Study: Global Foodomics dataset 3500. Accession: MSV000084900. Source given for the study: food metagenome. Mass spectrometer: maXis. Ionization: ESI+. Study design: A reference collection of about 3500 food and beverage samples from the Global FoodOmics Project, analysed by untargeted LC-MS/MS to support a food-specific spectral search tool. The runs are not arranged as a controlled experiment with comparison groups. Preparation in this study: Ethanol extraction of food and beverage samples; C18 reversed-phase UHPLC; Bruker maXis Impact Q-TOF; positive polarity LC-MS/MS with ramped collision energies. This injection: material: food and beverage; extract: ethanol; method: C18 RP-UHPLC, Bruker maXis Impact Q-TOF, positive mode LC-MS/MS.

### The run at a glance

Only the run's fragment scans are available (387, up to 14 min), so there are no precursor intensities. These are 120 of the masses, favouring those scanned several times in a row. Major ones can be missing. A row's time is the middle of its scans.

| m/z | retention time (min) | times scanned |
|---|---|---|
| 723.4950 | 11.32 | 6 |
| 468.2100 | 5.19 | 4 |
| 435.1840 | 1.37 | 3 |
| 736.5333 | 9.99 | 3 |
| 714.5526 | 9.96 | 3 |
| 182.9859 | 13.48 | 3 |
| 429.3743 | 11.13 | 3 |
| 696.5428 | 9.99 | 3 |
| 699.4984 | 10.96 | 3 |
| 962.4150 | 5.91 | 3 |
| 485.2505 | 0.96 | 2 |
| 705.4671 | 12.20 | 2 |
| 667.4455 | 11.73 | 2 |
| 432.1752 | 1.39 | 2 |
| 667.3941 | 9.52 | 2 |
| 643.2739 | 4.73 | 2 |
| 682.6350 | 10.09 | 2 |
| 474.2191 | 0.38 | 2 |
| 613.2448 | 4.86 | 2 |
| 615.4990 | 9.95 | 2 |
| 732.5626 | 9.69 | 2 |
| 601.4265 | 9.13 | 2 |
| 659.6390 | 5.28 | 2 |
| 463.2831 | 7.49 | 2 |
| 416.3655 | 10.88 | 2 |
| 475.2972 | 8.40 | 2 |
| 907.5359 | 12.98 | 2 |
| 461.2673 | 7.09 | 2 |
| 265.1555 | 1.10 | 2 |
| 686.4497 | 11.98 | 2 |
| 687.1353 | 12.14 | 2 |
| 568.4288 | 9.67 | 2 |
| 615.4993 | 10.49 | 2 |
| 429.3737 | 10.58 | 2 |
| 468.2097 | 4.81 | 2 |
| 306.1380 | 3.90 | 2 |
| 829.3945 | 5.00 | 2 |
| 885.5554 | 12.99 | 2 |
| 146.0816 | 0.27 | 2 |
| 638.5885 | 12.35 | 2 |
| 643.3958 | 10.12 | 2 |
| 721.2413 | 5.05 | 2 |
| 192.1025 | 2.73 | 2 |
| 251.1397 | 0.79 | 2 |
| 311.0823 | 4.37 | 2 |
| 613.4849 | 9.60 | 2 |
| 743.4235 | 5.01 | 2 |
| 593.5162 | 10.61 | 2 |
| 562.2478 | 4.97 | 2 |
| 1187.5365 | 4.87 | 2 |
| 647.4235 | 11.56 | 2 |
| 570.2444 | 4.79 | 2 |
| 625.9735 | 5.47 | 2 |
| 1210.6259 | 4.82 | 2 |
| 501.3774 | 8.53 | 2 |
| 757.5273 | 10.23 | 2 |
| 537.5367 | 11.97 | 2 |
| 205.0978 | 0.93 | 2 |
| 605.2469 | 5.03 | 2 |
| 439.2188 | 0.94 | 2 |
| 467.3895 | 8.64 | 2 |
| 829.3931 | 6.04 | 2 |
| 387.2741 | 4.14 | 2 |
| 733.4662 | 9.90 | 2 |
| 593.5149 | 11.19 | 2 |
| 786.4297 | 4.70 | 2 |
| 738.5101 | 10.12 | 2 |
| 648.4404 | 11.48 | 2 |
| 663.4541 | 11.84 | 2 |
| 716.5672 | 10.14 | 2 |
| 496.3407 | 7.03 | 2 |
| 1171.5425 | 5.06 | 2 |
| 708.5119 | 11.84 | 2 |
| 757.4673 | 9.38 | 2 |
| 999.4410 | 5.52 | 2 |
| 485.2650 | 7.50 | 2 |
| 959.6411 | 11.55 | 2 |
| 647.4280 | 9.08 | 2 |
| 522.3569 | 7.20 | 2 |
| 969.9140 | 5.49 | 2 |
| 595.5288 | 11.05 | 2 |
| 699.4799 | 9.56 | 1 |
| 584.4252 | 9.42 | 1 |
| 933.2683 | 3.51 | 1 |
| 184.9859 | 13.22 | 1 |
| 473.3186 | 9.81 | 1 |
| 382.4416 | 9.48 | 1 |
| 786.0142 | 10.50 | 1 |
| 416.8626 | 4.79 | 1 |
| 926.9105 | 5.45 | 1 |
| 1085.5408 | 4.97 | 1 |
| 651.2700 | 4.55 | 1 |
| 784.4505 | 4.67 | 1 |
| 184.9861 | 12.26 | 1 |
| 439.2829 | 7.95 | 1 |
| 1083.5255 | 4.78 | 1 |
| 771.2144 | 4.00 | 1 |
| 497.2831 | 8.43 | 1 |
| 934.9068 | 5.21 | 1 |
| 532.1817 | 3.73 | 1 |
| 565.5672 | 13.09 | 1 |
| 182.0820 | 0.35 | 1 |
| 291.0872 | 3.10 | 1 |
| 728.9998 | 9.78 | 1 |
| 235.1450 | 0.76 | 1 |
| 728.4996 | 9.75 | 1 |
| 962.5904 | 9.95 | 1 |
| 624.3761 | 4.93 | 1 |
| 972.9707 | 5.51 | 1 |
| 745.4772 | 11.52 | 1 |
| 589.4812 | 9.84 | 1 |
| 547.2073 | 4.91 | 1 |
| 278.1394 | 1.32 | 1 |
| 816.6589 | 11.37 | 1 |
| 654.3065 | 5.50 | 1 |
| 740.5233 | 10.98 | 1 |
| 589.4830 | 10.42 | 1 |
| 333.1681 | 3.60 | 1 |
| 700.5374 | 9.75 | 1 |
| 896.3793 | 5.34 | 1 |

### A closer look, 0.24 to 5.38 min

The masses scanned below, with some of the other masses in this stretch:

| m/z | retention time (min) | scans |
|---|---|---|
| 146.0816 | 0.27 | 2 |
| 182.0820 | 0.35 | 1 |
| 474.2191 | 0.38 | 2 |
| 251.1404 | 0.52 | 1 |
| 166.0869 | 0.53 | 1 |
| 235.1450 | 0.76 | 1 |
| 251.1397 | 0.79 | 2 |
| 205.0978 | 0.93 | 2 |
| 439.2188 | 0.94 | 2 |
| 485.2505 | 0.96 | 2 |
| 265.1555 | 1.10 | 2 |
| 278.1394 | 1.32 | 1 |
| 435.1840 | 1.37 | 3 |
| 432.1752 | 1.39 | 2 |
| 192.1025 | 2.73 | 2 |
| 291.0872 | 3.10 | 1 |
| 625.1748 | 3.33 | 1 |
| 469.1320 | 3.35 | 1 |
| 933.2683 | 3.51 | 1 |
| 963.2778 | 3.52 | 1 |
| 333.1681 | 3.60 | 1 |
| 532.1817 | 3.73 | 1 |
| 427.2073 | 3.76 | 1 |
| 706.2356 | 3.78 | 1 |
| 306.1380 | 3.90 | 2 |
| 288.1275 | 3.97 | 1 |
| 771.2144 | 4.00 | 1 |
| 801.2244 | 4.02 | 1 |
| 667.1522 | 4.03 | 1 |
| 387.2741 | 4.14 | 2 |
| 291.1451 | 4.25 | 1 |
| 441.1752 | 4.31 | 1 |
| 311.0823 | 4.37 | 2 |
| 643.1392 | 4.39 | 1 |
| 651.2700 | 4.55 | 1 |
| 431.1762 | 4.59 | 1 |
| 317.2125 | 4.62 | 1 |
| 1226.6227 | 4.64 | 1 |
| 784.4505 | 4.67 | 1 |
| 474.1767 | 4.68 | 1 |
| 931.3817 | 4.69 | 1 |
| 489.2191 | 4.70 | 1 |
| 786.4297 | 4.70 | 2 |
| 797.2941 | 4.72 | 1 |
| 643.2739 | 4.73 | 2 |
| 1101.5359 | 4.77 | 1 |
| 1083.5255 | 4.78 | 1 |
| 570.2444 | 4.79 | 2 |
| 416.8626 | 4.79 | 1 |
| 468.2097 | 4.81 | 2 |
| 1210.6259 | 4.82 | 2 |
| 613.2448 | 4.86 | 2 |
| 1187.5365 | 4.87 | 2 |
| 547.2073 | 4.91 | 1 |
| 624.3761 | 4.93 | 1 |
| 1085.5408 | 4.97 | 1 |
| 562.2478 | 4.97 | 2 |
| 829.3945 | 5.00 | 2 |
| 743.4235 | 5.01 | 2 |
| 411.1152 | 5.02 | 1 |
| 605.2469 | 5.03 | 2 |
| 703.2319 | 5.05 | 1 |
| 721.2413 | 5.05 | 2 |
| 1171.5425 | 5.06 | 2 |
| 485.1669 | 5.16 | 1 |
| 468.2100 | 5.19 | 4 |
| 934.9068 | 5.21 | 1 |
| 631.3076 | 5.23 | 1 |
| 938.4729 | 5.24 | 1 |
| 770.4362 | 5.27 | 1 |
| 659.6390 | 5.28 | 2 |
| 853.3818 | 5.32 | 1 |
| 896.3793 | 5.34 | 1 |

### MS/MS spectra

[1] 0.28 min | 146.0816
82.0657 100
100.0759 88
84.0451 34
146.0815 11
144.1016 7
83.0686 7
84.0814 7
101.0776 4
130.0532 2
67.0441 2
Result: Ion C6H12NO3+, likely [M+H]+ of C6H11NO3; structure open. Class: Carboxylic acids and derivatives.
Fragment ions: 82.0657 C5H8N+ (CH2O2 + H2O lost); 84.0451 C4H6NO+ (C2H6O2 lost); 84.0814 C5H10N+ (CH2O3 lost); 100.0759 C5H10NO+ (CH2O2 lost); 146.0815 C6H12NO3+ precursor
Ranked candidates for C6H11NO3 [M+H]+: 0.30 CN1CC(O)CC1C(=O)O; 0.09 O=C(O)C1CCC(O)CN1; 0.61 none of these

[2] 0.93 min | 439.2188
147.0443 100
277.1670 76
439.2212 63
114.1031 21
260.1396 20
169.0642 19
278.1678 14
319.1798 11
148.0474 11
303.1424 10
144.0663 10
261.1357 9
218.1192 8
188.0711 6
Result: Ion C20H31N4O7+, likely [M+H]+ of C20H30N4O7; structure open. Class: Cinnamic acids and derivatives.
Fragment ions: 114.1031 C5H12N3+; 144.0663 C6H10NO3+; 147.0443 C9H7O2+; 169.0642 C10H7N3+•; 188.0711 C11H10NO2+; 218.1192 C13H16NO2+; 260.1396 C14H18N3O2+; 261.1357 C13H17N4O2+; 277.1670 C14H21N4O2+; 303.1424 C12H21N3O6+•; 319.1798 C18H25NO4+•; 439.2212 C20H31N4O7+ precursor
Ranked candidates for C20H30N4O7 [M+H]+: 0.15 N=C(NCCCCNC(=O)C=Cc1ccc(O)cc1)NC1OC(CO)C(O)C(O)C1O (in silico); 0.85 none of these

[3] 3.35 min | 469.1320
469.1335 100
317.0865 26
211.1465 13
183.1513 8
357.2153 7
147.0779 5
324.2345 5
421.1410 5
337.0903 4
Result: Ion C19H26NaO12+, likely [M+Na]+ of C19H26O12; structure open.
Fragment ions: 147.0779 C8H12NaO+; 337.0903 C14H18NaO8+; 469.1335 C19H26NaO12+ precursor

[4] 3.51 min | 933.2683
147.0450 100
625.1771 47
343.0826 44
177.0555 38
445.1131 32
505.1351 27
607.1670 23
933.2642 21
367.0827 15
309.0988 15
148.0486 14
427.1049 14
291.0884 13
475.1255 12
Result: C43H48O23, [M+H]+: COc1cc(-c2cc(=O)c3c(O)c(C4OC(CO)C(O)C(OC5OC(CO)C(O)C(O)C5OC5OC(CO)C(O)C(O)C5O)C4OC(=O)C=Cc4ccc(O)cc4)c(O)cc3o2)ccc1O or an isomer (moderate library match). Belongs to Phenylpropanoids and polyketides / Flavonoids.
Fragment ions: 147.0450 C9H7O2+; 291.0884 C15H15O6+; 309.0988 C15H17O7+; 343.0826 C18H15O7+; 367.0827 C20H15O7+; 427.1049 C22H19O9+; 445.1131 C22H21O10+; 475.1255 C23H23O11+; 505.1351 C24H25O12+; 607.1670 C28H31O15+; 625.1771 C28H33O16+; 933.2642 C43H49O23+ precursor

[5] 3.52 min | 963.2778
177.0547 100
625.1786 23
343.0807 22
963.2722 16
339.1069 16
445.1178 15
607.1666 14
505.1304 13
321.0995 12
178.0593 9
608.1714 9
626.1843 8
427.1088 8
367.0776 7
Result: C44H50O24, [M+H]+: COc1cc(C=CC(=O)OC2C(c3c(O)cc4oc(-c5ccc(O)c(OC)c5)cc(=O)c4c3O)OC(CO)C(O)C2OC2OC(CO)C(O)C(O)C2OC2OC(CO)C(O)C(O)C2O)ccc1O or an isomer (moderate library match). Compound class: Phenylpropanoids and polyketides > Flavonoids.
Fragment ions: 177.0547 C10H9O3+; 321.0995 C16H17O7+; 339.1069 C16H19O8+; 343.0807 C18H15O7+; 427.1088 C15H23O14+; 445.1178 C15H25O15+; 505.1304 C31H21O7+; 607.1666 C28H31O15+; 625.1786 C28H33O16+; 963.2722 C44H51O24+ precursor

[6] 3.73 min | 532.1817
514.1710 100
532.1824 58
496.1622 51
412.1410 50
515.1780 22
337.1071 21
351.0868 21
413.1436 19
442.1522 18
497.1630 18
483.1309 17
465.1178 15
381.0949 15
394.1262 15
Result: Ion C26H30NO11+, likely [M+H]+ of C26H29NO11; structure open.
Fragment ions: 337.1071 C20H17O5+; 351.0868 C20H15O6+; 394.1262 C19H22O9+•; 412.1410 C22H22NO7+; 442.1522 C23H24NO8+ (C3H6O3 lost); 465.1178 C25H21O9+; 483.1309 C25H23O10+; 496.1622 C26H26NO9+ (2 H2O lost); 514.1710 C26H28NO10+ (H2O lost); 515.1780 C26H29NO10+•; 532.1824 C26H30NO11+ precursor

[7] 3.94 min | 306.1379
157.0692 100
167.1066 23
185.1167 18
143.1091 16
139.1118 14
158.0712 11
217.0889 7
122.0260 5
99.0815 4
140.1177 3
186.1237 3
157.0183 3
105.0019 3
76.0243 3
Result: The ion is C13H24NO5S+. Class: Carboxylic acids and derivatives.
Fragment ions: 99.0815 C6H11O+; 139.1118 C9H15O+; 157.0692 C8H13OS+; 167.1066 C10H15O2+; 185.1167 C10H17O3+; 217.0889 C10H17O3S+ (C3H7NO2 lost)

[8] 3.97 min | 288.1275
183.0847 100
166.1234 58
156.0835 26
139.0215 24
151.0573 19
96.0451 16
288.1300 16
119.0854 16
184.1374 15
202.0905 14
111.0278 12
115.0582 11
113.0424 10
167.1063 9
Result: The ion is C13H22NO4S+. Class: Carboxylic acids and derivatives.
Fragment ions: 96.0451 C5H6NO+; 113.0424 C6H9S+; 115.0582 C6H11S+; 119.0854 C9H11+; 139.0215 C7H7OS+; 151.0573 C9H11S+; 166.1234 C10H16NO+; 167.1063 C10H15O2+; 183.0847 C10H15OS+; 202.0905 C9H16NO2S+ (C4H6O2 lost); 288.1300 C13H22NO4S+ precursor

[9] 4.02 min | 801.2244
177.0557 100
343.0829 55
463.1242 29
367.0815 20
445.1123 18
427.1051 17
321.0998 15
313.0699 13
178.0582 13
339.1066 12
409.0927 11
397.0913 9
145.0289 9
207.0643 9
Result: isoscoparin 2''-[6-(E)-feruloylglucoside], COc1cc(C=CC(=O)OCC2OC(OC3C(c4c(O)cc5oc(-c6ccc(O)c(OC)c6)cc(=O)c5c4O)OC(CO)C(O)C3O)C(O)C(O)C2O)ccc1O or a close isomer (C38H40O19, [M+H]+). Class: Flavonoids.
Fragment ions: 145.0289 C9H5O2+; 177.0557 C10H9O3+; 313.0699 C17H13O6+; 321.0998 C16H17O7+; 339.1066 C16H19O8+; 343.0829 C18H15O7+; 367.0815 C20H15O7+; 397.0913 C21H17O8+; 409.0927 C22H17O8+; 427.1051 C22H19O9+; 445.1123 C22H21O10+; 463.1242 C22H23O11+

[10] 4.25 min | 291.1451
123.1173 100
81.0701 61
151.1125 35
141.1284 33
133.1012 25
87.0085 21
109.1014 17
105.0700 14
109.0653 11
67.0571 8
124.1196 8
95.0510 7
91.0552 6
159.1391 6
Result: Ion C13H23O7+, likely [M+H]+ of C13H22O7; structure open.
Fragment ions: 81.0701 C6H9+; 87.0085 C3H3O3+; 91.0552 C7H7+; 105.0700 C8H9+; 109.0653 C7H9O+; 109.1014 C8H13+; 123.1173 C9H15+; 133.1012 C10H13+; 141.1284 C9H17O+; 151.1125 C10H15O+; 159.1391 C9H19O2+

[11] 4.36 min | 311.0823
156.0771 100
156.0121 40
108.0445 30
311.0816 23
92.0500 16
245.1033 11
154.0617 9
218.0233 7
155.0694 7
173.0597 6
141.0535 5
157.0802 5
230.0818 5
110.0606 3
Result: [M+H]+ of C12H14N4O4S, probably Sulfadimethoxine, COc1cc(NS(=O)(=O)c2ccc(N)cc2)nc(OC)n1. Class: Benzene and substituted derivatives.
Fragment ions: 92.0500 C6H6N+ (piece *c1ccc(N)cc1); 108.0445 C6H6NO+; 154.0617 C6H8N3O2+ (piece *Nc1cc(OC)nc(OC)n1); 156.0121 C6H6NO2S+ (piece *S(=O)(=O)c1ccc(N)cc1); 156.0771 C6H10N3O2+ (piece *Nc1cc(OC)nc(OC)n1); 218.0233 C6H8N3O4S+ (piece *S(=O)(=O)Nc1cc(OC)nc(OC)n1); 245.1033 C12H13N4O2+ (H2O2S lost); 311.0816 C12H15N4O4S+ precursor
Ranked candidates for C12H14N4O4S [M+H]+: 0.79 Sulfadimethoxine, COc1cc(NS(=O)(=O)c2ccc(N)cc2)nc(OC)n1; 0.09 sulphamoprine, COc1cc(OC)nc(NS(=O)(=O)c2ccc(N)cc2)n1; 0.05 Sulfadoxine, COc1ncnc(NS(=O)(=O)c2ccc(N)cc2)c1OC; 0.07 none of these

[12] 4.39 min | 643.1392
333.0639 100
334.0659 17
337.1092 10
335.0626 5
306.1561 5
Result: Appears at about the same time as scan 11, and the two masses fit one molecule, C12H14N4O4S, as [M+H]+ there and [2M+Na]+ here. So this ion is probably C24H28N8NaO8S2+.

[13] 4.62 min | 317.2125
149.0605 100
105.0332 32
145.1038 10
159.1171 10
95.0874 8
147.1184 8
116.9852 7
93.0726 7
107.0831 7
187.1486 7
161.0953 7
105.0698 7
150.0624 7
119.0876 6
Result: The ion is C20H29O3+.
Fragment ions: 105.0332 C7H5O+; 105.0698 C8H9+; 149.0605 C9H9O2+; 159.1171 C12H15+; 187.1486 C14H19+

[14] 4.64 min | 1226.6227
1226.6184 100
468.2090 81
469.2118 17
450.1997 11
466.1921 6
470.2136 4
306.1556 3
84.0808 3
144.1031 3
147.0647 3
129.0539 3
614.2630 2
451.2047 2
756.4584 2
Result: Ion formula probably C57H96NO27+. Another ion of the same compound would help confirm this.
Fragment ions: 306.1556 C13H24NO7+; 450.1997 C19H32NO11+; 466.1921 C19H32NO12+; 468.2090 C19H34NO12+; 1226.6184 C57H96NO27+ precursor

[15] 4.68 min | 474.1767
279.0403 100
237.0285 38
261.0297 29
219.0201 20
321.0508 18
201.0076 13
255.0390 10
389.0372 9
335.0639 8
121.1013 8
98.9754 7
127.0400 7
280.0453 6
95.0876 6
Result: Low-mass fragments fit 127.0400 C6H7O3+, 121.1013 C9H13+. Formula: undetermined. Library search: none.

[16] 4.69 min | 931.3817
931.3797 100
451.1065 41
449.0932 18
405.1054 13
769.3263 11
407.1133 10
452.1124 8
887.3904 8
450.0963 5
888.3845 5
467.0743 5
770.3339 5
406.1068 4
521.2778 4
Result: Ion formula probably C41H64NaO22+.
Fragment ions: 405.1054 C16H21O12+; 521.2778 C28H41O9+; 769.3263 C35H54NaO17+; 887.3904 C40H64NaO20+ (CO2 lost); 931.3797 C41H64NaO22+ precursor

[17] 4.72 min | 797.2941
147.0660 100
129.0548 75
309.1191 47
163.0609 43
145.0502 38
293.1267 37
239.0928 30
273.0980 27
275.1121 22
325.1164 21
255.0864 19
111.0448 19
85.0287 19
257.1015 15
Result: Ion C30H53O24+, likely [M+H]+ of C30H52O24; structure open. Class: Organooxygen compounds.
Fragment ions: 85.0287 C4H5O2+; 111.0448 C6H7O2+; 129.0548 C6H9O3+; 145.0502 C6H9O4+; 147.0660 C6H11O4+; 163.0609 C6H11O5+; 239.0928 C12H15O5+; 255.0864 C12H15O6+; 257.1015 C12H17O6+; 273.0980 C12H17O7+; 275.1121 C12H19O7+; 309.1191 C12H21O9+

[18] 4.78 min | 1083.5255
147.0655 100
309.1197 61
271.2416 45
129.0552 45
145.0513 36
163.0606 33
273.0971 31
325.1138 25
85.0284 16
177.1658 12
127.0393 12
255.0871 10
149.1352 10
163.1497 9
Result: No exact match. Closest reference: Capsianoside ii, C=CC(C)(CCC=C(C)CCC=C(C)CCC=C(C)COC1OC(C)C(O)C(OC2OC(COC3OC(C)C(O)C(O)C3O)C(O)C(O)C2O)C1O)OC1OC(CO)C(O)C(O)C1OC1OC(CO)C(O)C(O)C1O ([M+H-H2O]+ 1067.5269), shifted by +15.9949 (+O). That gives C50H83O25+. The scaffold is a hypothesis.
Fragment ions: 85.0284 C4H5O2+; 127.0393 C6H7O3+; 129.0552 C6H9O3+; 147.0655 C6H11O4+; 163.0606 C6H11O5+; 255.0871 C12H15O6+; 271.2416 C20H31+; 273.0971 C12H17O7+; 309.1197 C12H21O9+; 325.1138 C12H21O10+

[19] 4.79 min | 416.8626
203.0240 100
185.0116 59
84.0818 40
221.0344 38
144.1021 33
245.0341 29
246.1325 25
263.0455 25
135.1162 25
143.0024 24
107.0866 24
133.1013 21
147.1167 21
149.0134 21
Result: Low-mass fragments fit 147.1167 C11H15+, 133.1013 C10H13+, 107.0866 C8H11+, 84.0818 C5H10N+. Possible markers: 84.0818 (lysine or pipecolate immonium). Formula: undetermined. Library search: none.

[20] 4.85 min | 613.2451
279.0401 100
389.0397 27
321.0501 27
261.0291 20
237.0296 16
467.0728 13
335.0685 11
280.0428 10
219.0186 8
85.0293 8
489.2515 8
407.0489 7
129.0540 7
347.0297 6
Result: Low-mass fragments fit 85.0293 C4H5O2+. Formula: undetermined. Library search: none.

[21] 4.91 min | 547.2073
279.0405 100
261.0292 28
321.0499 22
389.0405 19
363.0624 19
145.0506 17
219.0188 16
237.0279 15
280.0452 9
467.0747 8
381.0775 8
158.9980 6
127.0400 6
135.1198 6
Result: Low-mass fragments fit 127.0400 C6H7O3+. Formula: undetermined. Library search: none.

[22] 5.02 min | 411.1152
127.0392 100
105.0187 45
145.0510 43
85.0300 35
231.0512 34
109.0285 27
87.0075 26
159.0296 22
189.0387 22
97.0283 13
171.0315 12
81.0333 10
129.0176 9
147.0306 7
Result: Ion formula probably C15H23O13+.
Fragment ions: 81.0333 C5H5O+; 87.0075 C3H3O3+; 97.0283 C5H5O2+; 105.0187 C3H5O4+; 109.0285 C6H5O2+; 127.0392 C6H7O3+; 159.0296 C6H7O5+; 231.0512 C9H11O7+
Ranked candidates for C15H24O14 [M+H-H2O]+: 0.11 O=C(O)CC(=O)OCC1OC(OC2C(CO)OC(O)C(O)C2O)C(O)C(O)C1O (in silico); 0.06 O=C(O)CC(=O)OCC1OC(OCC2OC(O)C(O)C(O)C2O)C(O)C(O)C1O (in silico); 0.83 none of these

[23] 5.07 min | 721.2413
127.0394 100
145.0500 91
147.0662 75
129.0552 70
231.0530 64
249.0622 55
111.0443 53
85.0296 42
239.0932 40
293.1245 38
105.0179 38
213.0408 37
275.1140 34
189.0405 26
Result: The ion is C27H45O22+. Class: Organooxygen compounds.
Fragment ions: 85.0296 C4H5O2+; 105.0179 C3H5O4+; 111.0443 C6H7O2+; 127.0394 C6H7O3+; 129.0552 C6H9O3+; 145.0500 C6H9O4+; 147.0662 C6H11O4+; 189.0405 C7H9O6+; 213.0408 C9H9O6+; 239.0932 C12H15O5+; 249.0622 C9H13O8+; 275.1140 C12H19O7+; 293.1245 C12H21O8+

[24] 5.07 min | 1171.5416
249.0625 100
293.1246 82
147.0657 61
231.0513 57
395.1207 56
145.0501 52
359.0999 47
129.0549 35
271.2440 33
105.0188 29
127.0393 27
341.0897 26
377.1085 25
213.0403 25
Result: The ion is C53H87O28+. Class: Prenol lipids.
Fragment ions: 105.0188 C3H5O4+; 127.0393 C6H7O3+; 129.0549 C6H9O3+; 145.0501 C6H9O4+; 147.0657 C6H11O4+; 213.0403 C9H9O6+; 231.0513 C9H11O7+; 249.0625 C9H13O8+; 271.2440 C20H31+; 293.1246 C12H21O8+; 341.0897 C15H17O9+; 359.0999 C15H19O10+; 377.1085 C15H21O11+; 395.1207 C15H23O12+

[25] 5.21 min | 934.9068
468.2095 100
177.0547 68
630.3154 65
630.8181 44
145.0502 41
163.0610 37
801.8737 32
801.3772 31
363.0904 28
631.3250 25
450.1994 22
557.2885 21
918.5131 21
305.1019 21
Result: Formula: undetermined. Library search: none.

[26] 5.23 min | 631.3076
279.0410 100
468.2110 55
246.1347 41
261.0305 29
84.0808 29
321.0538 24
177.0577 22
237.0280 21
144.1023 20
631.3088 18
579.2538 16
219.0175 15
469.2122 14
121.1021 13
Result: Low-mass fragments fit 121.1021 C9H13+, 84.0808 C5H10N+. Possible markers: 84.0808 (lysine or pipecolate immonium). Formula: undetermined. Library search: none.

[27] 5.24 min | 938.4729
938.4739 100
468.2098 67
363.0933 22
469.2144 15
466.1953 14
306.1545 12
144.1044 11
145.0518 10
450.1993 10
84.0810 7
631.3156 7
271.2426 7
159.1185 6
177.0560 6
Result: Low-mass fragments fit 84.0810 C5H10N+. Formula: undetermined. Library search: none.

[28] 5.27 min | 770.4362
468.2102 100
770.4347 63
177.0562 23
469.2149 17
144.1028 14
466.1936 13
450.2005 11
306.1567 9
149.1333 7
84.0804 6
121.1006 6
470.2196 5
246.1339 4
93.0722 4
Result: Low-mass fragments fit 149.1333 C11H17+, 144.1028 C7H14NO2+, 121.1006 C9H13+, 84.0804 C5H10N+. Formula: undetermined. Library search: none.

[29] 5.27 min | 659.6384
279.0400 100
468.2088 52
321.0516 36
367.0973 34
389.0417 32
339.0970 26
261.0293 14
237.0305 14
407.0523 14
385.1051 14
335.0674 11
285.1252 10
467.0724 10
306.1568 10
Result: Formula: undetermined. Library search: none.

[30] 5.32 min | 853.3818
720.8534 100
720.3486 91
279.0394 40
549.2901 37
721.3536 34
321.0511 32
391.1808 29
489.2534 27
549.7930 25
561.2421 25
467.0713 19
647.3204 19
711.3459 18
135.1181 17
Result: Low-mass fragments fit 135.1181 C10H15+. Formula: undetermined. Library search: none.

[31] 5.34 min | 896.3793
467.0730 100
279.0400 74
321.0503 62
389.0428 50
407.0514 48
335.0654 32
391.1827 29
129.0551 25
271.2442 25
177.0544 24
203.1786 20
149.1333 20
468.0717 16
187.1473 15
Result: Low-mass fragments fit 149.1333 C11H17+. Formula: undetermined. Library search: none.

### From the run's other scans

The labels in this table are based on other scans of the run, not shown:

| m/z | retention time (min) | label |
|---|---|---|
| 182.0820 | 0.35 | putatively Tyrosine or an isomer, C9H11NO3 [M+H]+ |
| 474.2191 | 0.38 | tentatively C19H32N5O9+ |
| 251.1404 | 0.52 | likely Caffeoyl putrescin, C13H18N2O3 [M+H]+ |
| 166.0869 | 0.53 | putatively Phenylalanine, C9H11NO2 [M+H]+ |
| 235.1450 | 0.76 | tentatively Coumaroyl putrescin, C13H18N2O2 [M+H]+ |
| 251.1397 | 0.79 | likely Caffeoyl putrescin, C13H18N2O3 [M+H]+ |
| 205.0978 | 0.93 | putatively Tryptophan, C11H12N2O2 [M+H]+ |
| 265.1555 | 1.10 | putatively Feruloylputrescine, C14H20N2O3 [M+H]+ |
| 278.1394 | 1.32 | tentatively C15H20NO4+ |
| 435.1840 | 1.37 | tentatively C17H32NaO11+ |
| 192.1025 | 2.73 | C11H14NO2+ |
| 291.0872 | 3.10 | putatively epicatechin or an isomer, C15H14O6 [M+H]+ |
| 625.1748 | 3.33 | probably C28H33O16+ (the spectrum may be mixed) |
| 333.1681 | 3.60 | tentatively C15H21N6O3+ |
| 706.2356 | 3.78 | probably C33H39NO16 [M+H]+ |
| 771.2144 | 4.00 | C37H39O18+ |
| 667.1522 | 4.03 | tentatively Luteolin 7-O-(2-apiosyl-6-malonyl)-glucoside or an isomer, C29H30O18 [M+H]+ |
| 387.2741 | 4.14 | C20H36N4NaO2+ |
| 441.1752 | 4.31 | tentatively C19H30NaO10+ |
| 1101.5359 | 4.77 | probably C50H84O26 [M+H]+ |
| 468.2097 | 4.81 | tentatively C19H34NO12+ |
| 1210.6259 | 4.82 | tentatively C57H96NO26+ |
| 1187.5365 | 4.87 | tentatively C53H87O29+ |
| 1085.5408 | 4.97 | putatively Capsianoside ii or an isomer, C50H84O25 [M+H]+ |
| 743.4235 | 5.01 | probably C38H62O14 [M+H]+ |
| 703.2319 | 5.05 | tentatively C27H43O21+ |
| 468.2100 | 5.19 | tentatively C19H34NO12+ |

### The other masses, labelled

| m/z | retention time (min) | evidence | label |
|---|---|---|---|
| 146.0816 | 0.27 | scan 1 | probably C6H11NO3 [M+H]+ |
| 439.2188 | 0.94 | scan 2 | probably C20H30N4O7 [M+H]+ |
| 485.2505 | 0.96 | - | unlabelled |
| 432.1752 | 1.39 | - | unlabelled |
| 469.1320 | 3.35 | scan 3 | probably C19H26O12 [M+Na]+ |
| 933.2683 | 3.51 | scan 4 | tentatively COc1cc(-c2cc(=O)c3c(O)c(C4OC(CO)C(O)C(OC5OC(CO)C(O)C(O)C5OC5OC(CO)C(O)C(O)C5O)C4OC(=O)C=Cc4ccc(O)cc4)c(O)cc3o2)ccc1O or an isomer, C43H48O23 [M+H]+ |
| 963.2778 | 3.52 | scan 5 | tentatively COc1cc(C=CC(=O)OC2C(c3c(O)cc4oc(-c5ccc(O)c(OC)c5)cc(=O)c4c3O)OC(CO)C(O)C2OC2OC(CO)C(O)C(O)C2OC2OC(CO)C(O)C(O)C2O)ccc1O or an isomer, C44H50O24 [M+H]+ |
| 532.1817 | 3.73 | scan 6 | probably C26H29NO11 [M+H]+ |
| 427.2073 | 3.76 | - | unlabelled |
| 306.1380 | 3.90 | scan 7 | C13H24NO5S+ |
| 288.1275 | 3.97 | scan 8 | C13H22NO4S+ |
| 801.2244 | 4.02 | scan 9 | isoscoparin 2''-[6-(E)-feruloylglucoside] or an isomer, C38H40O19 [M+H]+ |
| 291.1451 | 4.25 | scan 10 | probably C13H22O7 [M+H]+ |
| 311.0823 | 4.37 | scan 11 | likely Sulfadimethoxine, C12H14N4O4S [M+H]+, often an added standard |
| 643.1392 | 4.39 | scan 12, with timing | probably [2M+Na]+ of the molecule that gives 311.0823 (likely Sulfadimethoxine), often an added standard |
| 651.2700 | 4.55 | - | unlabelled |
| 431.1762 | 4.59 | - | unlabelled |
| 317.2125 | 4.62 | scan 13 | C20H29O3+ |
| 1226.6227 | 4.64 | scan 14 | tentatively C57H96NO27+ |
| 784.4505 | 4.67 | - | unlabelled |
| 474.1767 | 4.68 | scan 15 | unlabelled |
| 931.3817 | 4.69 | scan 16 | tentatively C41H64NaO22+ |
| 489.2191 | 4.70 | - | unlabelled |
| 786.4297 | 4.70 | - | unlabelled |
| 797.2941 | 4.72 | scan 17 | probably C30H52O24 [M+H]+ |
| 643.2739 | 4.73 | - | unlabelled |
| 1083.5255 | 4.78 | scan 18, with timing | probably [M+H-H2O]+ of the molecule that gives 1101.5359 (C50H84O26) |
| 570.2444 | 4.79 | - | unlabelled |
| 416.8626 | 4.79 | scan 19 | unlabelled |
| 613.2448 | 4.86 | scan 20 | unlabelled |
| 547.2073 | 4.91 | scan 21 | unlabelled |
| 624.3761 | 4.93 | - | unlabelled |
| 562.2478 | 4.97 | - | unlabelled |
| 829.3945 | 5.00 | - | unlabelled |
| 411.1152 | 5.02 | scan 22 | tentatively C15H23O13+ |
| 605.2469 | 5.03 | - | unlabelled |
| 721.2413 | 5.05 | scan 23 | C27H45O22+ |
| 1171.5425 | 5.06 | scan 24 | C53H87O28+ |
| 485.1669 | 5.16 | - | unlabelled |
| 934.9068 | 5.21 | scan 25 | unlabelled |
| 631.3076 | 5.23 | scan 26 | unlabelled |
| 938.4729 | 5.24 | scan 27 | unlabelled |
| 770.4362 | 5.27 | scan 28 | unlabelled |
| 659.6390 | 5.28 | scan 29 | unlabelled |
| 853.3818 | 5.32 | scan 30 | unlabelled |
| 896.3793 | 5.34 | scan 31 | unlabelled |

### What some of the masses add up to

- At 4.37 min, 2 masses probably come from one molecule, likely Sulfadimethoxine (C12H14N4O4S), often an added standard: 311.0823 [M+H]+ and 643.1392 [2M+Na]+.
- At 4.77 min, 2 masses probably come from one molecule, C50H84O26: 1101.5359 [M+H]+ and 1083.5255 [M+H-H2O]+.